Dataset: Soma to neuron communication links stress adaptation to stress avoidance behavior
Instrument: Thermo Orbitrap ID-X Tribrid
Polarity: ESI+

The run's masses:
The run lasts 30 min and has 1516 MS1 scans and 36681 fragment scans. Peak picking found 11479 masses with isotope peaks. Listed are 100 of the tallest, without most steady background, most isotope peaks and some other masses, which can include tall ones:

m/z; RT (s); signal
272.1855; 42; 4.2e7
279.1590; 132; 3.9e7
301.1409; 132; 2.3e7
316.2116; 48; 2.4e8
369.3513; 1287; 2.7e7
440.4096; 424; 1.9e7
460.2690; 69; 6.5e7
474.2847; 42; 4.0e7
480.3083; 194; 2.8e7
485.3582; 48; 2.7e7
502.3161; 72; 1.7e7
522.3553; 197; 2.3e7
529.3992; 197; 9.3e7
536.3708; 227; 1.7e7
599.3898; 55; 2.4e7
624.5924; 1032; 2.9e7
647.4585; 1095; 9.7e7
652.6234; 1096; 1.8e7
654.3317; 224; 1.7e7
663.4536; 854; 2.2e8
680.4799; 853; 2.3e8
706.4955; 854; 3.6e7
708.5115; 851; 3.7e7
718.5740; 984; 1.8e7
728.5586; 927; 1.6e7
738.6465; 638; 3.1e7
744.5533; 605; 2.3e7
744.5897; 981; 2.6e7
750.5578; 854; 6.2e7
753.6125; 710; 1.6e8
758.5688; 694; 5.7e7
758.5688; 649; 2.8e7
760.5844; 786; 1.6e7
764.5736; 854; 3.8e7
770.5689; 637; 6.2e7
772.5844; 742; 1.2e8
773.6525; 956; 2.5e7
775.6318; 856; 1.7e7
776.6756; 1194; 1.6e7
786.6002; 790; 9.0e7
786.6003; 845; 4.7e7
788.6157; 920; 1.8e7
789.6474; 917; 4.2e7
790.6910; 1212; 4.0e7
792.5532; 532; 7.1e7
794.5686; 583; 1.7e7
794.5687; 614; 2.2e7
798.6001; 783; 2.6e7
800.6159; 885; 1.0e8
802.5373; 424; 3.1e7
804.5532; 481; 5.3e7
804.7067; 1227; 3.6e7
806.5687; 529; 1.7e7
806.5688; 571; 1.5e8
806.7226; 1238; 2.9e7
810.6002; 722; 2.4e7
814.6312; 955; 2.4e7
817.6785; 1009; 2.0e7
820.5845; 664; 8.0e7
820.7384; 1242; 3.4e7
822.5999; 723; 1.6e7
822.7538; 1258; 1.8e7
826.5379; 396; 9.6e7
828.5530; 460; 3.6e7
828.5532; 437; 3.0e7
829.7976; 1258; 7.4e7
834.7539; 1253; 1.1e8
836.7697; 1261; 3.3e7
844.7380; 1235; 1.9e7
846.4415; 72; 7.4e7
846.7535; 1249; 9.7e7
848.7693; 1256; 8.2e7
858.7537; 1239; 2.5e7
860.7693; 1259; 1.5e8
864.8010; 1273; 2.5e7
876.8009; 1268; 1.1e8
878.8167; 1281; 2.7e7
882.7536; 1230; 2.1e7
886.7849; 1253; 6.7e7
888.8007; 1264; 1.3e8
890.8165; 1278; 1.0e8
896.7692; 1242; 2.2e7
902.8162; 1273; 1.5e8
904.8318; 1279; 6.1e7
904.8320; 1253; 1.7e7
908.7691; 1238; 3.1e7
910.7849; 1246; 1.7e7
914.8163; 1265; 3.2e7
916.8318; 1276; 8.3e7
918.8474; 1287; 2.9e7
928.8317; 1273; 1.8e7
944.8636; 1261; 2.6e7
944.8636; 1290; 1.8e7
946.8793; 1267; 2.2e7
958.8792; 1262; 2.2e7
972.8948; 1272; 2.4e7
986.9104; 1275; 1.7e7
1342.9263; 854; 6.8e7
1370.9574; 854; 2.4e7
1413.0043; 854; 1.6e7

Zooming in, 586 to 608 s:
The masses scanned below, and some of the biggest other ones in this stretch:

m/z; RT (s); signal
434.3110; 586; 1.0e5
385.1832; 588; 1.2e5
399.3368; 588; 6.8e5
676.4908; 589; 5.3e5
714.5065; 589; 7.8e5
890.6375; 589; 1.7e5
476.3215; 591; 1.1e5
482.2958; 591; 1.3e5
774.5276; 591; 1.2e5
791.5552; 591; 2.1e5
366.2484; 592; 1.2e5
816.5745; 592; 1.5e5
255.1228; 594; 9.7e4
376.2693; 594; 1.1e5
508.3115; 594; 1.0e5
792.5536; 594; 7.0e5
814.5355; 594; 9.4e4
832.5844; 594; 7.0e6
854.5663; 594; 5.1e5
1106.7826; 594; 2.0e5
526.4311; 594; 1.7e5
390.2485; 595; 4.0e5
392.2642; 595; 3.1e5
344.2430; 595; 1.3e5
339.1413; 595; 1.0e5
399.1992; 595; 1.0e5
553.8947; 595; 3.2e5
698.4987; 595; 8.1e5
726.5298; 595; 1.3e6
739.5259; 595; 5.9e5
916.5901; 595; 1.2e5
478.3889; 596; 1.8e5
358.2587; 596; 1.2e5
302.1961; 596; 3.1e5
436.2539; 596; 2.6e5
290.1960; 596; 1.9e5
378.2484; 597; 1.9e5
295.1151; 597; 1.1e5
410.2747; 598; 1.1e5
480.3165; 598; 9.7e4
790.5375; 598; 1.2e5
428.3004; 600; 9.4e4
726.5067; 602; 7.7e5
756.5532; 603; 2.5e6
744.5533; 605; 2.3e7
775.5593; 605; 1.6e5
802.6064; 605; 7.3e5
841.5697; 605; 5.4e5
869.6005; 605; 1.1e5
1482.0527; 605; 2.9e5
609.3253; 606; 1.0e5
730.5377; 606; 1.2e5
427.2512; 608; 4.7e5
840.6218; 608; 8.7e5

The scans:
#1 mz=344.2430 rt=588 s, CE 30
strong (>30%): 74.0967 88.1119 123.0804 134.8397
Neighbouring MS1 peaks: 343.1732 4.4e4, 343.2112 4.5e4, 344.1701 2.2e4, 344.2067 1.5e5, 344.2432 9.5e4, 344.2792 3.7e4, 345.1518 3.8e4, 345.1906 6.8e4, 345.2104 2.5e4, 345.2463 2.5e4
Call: The ion is C18H34NO5+. (p = 0.92).
Assigned peaks: 123.0804 C8H11O+ | 88.1119 C5H14N+ | 74.0967 C4H12N+

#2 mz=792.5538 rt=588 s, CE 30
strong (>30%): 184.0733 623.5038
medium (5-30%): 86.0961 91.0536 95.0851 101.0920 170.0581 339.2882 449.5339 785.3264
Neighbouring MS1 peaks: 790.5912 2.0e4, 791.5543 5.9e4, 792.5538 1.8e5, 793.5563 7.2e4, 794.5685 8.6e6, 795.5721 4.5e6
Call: The ion is C45H79NO8P+. (p = 1.00).
Assigned peaks: 623.5038 C41H67O4+ | 339.2882 C21H39O3+ | 184.0733 C5H15NO4P+ | 170.0581 C4H13NO4P+ | 95.0851 C7H11+ | 91.0536 C7H7+ | 86.0961 C5H12N+

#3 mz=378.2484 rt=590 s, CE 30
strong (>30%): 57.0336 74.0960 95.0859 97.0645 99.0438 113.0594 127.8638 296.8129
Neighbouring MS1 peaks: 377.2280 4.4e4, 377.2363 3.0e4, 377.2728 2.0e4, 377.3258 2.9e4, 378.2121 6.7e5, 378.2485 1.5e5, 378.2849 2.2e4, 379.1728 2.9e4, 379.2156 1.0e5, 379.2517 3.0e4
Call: The ion is C18H36NO7+. (p = 0.90).
Assigned peaks: 113.0594 C6H9O2+ | 99.0438 C5H7O2+ | 97.0645 C6H9O+ | 95.0859 C7H11+ | 57.0336 C3H5O+

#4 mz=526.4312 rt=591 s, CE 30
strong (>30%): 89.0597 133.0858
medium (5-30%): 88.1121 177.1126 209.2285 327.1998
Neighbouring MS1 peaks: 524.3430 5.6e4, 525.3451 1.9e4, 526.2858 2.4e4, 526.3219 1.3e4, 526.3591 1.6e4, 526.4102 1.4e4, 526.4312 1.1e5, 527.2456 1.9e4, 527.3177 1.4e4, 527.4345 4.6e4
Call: The ion is C27H60NO8+. (p = 0.99) Class: Organooxygen compounds.

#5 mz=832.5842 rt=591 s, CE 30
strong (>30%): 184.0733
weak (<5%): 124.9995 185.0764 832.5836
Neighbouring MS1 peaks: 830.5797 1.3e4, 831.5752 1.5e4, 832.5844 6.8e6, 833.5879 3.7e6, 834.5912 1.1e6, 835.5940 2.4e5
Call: Ion C48H83NO8P+, likely [M+H]+ of C48H82NO8P; structure open. (p = 0.94).
Assigned peaks: 832.5836 C48H83NO8P+ (precursor) | 184.0733 C5H15NO4P+

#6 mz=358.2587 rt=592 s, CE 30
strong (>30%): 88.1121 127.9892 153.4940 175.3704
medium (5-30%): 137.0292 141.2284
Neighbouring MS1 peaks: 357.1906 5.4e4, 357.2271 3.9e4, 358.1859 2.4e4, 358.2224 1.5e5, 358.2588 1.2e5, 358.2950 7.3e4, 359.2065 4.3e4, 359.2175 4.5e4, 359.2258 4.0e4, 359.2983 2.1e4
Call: Ion formula probably C19H36NO5+. This ion alone may not settle the call. Some main peaks are unassigned, so the spectrum may be mixed. The spectrum may be mixed.

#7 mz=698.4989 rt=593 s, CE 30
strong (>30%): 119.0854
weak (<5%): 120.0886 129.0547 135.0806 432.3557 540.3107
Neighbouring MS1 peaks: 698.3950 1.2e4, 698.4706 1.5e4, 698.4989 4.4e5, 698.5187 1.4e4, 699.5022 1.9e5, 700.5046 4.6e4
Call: Ion formula probably C42H68NO7+. A better scan would help confirm this. (p = 0.83).
Assigned peaks: 119.0854 C9H11+

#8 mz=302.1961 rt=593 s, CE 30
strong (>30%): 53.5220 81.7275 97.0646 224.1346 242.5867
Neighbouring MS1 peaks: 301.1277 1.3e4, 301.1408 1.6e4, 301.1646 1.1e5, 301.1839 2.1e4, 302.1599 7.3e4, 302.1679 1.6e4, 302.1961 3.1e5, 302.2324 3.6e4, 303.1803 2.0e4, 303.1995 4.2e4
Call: Ion formula probably C15H28NO5+. A better scan would help confirm this. Some main peaks are unassigned, so the spectrum may be mixed.

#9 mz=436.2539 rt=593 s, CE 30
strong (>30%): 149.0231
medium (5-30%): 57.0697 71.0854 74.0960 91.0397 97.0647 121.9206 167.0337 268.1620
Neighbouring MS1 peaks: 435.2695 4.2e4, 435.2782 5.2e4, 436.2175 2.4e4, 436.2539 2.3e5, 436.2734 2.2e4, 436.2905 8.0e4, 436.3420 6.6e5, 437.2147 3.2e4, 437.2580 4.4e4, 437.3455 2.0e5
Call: Low-mass fragments fit 97.0647 C6H9O+, 74.0960 C4H12N+, 71.0854 C5H11+, 57.0697 C4H9+. The spectrum may be mixed.

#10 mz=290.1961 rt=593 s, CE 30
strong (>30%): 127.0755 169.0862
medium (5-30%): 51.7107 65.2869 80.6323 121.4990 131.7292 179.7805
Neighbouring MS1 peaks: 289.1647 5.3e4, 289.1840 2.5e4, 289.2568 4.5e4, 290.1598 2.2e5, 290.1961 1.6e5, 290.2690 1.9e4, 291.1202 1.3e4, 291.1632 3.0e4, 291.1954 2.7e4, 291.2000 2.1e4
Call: Ion formula probably C14H28NO5+. Some main peaks are unassigned, so the spectrum may be mixed. The spectrum may be mixed.

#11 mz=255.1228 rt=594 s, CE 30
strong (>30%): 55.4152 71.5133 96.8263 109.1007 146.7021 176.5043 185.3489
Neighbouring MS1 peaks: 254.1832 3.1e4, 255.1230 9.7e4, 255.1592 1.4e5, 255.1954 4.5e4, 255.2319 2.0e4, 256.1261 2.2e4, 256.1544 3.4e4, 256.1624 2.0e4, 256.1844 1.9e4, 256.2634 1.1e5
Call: Ion formula probably C13H19O5+. This ion alone may not settle the call. Some main peaks are unassigned, so the spectrum may be mixed. The spectrum may be mixed.

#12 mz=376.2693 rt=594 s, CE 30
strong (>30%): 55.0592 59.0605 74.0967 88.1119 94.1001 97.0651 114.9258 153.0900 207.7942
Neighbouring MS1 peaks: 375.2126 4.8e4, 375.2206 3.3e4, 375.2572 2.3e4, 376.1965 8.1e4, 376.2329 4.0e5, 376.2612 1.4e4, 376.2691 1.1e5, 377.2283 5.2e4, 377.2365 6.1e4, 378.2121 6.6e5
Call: Ion formula probably C19H38NO6+. A better scan would help confirm this. Some main peaks are unassigned, so the spectrum may be mixed. The spectrum may be mixed.

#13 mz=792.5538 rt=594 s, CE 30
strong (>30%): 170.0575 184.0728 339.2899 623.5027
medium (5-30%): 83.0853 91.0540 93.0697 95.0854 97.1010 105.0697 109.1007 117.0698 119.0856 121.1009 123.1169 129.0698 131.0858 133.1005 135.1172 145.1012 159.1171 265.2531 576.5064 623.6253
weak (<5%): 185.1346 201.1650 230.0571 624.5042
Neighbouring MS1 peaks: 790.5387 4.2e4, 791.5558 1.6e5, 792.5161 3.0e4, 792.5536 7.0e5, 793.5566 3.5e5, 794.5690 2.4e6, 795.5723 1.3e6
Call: Ion C45H79NO8P+, likely [M+H]+ of C45H78NO8P; structure open. (p = 0.99).
Assigned peaks: 623.5027 C41H67O4+ | 230.0571 C9H13NO4P+ | 184.0728 C5H15NO4P+ | 170.0575 C4H13NO4P+ | 159.1171 C12H15+ | 145.1012 C11H13+ | 135.1172 C10H15+ | 133.1005 C10H13+ | 131.0858 C10H11+ | 129.0698 C10H9+ | 123.1169 C9H15+ | 121.1009 C9H13+ | 119.0856 C9H11+ | 117.0698 C9H9+ | 109.1007 C8H13+ | 105.0697 C8H9+ | 97.1010 C7H13+ | 95.0854 C7H11+ | 93.0697 C7H9+ | 91.0540 C7H7+ | 83.0853 C6H11+
Structure candidates for C45H78NO8P [M+H]+, most likely first: PE-NMe2(20:5(5Z,8Z,11Z,14Z,17Z)/18:1(9Z)), CCC=CCC=CCC=CCC=CCC=CCCCC(=O)OCC(COP(=O)(O)OCCN(C)C)OC(=O)CCCCCCCC=CCCCCCCCC 0.07 | PE-NMe2(18:1(9Z)/20:5(5Z,8Z,11Z,14Z,17Z)), CCC=CCC=CCC=CCC=CCC=CCCCC(=O)OC(COC(=O)CCCCCCCC=CCCCCCCCC)COP(=O)(O)OCCN(C)C 0.05 | other 0.88

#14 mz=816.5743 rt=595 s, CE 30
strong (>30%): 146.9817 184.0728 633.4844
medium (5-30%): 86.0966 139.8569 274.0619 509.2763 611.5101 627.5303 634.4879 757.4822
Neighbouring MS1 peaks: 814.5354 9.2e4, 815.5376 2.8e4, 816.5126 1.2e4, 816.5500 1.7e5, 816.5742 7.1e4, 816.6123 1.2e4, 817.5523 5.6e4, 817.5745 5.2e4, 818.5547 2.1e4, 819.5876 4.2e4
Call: A weak lead: PS 38:2, C44H82NO10P, [M+H]+. This spectrum alone may not be enough to confirm it. (p = 0.52) The spectrum may be mixed.
Assigned peaks: 633.4844 C35H70O7P+ | 274.0619 C14H13NO3P+ | 184.0728 C5H15NO4P+ | 86.0966 C5H12N+

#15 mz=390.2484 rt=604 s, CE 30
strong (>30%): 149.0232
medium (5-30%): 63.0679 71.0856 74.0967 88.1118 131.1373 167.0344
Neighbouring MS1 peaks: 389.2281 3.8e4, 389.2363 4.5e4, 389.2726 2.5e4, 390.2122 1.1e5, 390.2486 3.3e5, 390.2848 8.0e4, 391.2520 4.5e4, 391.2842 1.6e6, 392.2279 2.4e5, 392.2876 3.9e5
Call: Low-mass fragments fit 88.1118 C5H14N+, 74.0967 C4H12N+, 71.0856 C5H11+.

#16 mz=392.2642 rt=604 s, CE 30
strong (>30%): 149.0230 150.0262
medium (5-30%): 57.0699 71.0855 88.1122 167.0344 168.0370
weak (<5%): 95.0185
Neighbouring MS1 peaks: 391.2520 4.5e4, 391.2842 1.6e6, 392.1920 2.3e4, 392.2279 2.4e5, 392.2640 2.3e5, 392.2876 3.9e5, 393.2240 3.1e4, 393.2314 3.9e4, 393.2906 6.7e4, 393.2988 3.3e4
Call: Ion formula probably C19H38NO7+. This ion alone may not settle the call. (p = 0.76) The spectrum may be mixed.
Assigned peaks: 167.0344 C8H7O4+ | 149.0230 C8H5O3+ | 88.1122 C5H14N+ | 71.0855 C5H11+ | 57.0699 C4H9+

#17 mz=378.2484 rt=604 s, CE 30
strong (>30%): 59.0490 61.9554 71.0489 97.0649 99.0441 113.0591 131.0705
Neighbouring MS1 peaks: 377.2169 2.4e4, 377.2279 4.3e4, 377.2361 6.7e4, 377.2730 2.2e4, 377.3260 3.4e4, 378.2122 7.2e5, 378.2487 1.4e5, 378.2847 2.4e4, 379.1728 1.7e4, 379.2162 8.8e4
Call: Ion formula probably C18H36NO7+. (p = 0.65) The spectrum may be mixed.
Assigned peaks: 131.0705 C6H11O3+ | 113.0591 C6H9O2+ | 99.0441 C5H7O2+ | 97.0649 C6H9O+ | 71.0489 C4H7O+ | 59.0490 C3H7O+

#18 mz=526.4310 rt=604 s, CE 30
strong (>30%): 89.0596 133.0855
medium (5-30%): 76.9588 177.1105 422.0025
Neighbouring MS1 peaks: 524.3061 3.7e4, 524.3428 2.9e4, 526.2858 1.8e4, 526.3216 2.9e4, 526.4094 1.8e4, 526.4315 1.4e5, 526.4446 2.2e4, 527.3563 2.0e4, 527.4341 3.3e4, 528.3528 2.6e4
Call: Ion C27H60NO8+, likely [M+NH4]+ of C27H56O8; structure open. (p = 0.72)

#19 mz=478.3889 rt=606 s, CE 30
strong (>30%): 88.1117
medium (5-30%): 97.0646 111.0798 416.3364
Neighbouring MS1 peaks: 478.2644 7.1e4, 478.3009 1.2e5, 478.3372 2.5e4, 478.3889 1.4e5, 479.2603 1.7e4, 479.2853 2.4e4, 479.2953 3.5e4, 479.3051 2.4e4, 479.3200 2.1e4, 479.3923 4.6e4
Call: Ion formula probably C29H52NO4+. (p = 0.89) Class: Steroids and steroid derivatives. The spectrum may be mixed.
Assigned peaks: 111.0798 C7H11O+ | 97.0646 C6H9O+ | 88.1117 C5H14N+

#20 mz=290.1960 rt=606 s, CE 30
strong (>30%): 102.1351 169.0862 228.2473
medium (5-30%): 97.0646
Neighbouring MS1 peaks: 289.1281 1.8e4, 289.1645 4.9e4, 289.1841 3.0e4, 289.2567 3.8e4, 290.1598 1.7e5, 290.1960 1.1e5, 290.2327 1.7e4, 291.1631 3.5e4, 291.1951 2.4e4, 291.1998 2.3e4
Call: Ion formula probably C14H28NO5+. A better scan would help confirm this. Some main peaks are unassigned, so the spectrum may be mixed. The spectrum may be mixed.

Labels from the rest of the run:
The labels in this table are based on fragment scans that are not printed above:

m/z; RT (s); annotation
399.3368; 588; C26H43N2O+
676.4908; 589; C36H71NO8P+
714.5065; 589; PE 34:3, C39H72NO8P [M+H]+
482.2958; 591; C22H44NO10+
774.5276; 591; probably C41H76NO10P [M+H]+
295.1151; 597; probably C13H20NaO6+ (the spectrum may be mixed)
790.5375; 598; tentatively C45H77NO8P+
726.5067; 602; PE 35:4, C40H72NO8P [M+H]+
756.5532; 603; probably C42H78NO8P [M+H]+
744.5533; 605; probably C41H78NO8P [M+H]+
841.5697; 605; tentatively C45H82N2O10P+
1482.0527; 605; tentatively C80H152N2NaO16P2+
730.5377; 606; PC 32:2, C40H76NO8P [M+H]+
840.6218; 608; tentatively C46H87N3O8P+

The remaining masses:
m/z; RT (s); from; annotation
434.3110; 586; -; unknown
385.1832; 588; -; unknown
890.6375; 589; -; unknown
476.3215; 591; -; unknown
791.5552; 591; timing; probably [M+NH4]+ of the molecule that gives 774.5276 (C41H76NO10P)
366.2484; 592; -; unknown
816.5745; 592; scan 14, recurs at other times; tentatively PS 38:2, C44H82NO10P [M+H]+ (the spectrum may be mixed) (perhaps background, or a peak's tail)
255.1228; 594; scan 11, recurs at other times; tentatively C13H19O5+ (the spectrum may be mixed) (perhaps background, or a peak's tail)
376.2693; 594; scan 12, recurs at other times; tentatively C19H38NO6+ (the spectrum may be mixed) (perhaps background, or a peak's tail)
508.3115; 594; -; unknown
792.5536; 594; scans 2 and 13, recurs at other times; probably C45H78NO8P [M+H]+ (perhaps background, or a peak's tail)
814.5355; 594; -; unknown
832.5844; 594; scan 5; probably C48H82NO8P [M+H]+
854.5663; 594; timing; probably [M+Na]+ of the molecule that gives 832.5844 (C48H82NO8P)
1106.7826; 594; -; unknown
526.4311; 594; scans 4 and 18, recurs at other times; probably C27H56O8 [M+NH4]+ (perhaps background, or a peak's tail)
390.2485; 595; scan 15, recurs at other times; unknown (perhaps background, or a peak's tail)
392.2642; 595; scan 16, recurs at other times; tentatively C19H38NO7+ (the spectrum may be mixed) (perhaps background, or a peak's tail)
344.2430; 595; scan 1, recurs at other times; C18H34NO5+ (perhaps background, or a peak's tail)
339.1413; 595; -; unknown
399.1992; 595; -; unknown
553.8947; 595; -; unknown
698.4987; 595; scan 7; tentatively C42H68NO7+
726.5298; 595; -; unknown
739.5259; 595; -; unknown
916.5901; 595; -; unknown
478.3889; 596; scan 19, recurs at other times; tentatively C29H52NO4+ (the spectrum may be mixed) (perhaps background, or a peak's tail)
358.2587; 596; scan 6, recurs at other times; tentatively C19H36NO5+ (the spectrum may be mixed) (perhaps background, or a peak's tail)
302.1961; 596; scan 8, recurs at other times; tentatively C15H28NO5+ (the spectrum may be mixed) (perhaps background, or a peak's tail)
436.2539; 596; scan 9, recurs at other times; unknown (perhaps background, or a peak's tail)
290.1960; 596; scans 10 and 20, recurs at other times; tentatively C14H28NO5+ (the spectrum may be mixed) (perhaps background, or a peak's tail)
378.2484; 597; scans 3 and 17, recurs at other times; C18H36NO7+ (perhaps background, or a peak's tail)
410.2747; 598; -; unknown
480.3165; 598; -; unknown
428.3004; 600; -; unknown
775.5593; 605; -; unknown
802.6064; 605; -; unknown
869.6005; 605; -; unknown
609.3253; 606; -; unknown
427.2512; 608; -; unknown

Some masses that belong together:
- At 591 s, 2 masses probably come from one molecule, C41H76NO10P: 774.5276 [M+H]+ and 791.5552 [M+NH4]+.
- At 594 s, 2 masses probably come from one molecule, C48H82NO8P: 832.5844 [M+H]+ and 854.5663 [M+Na]+.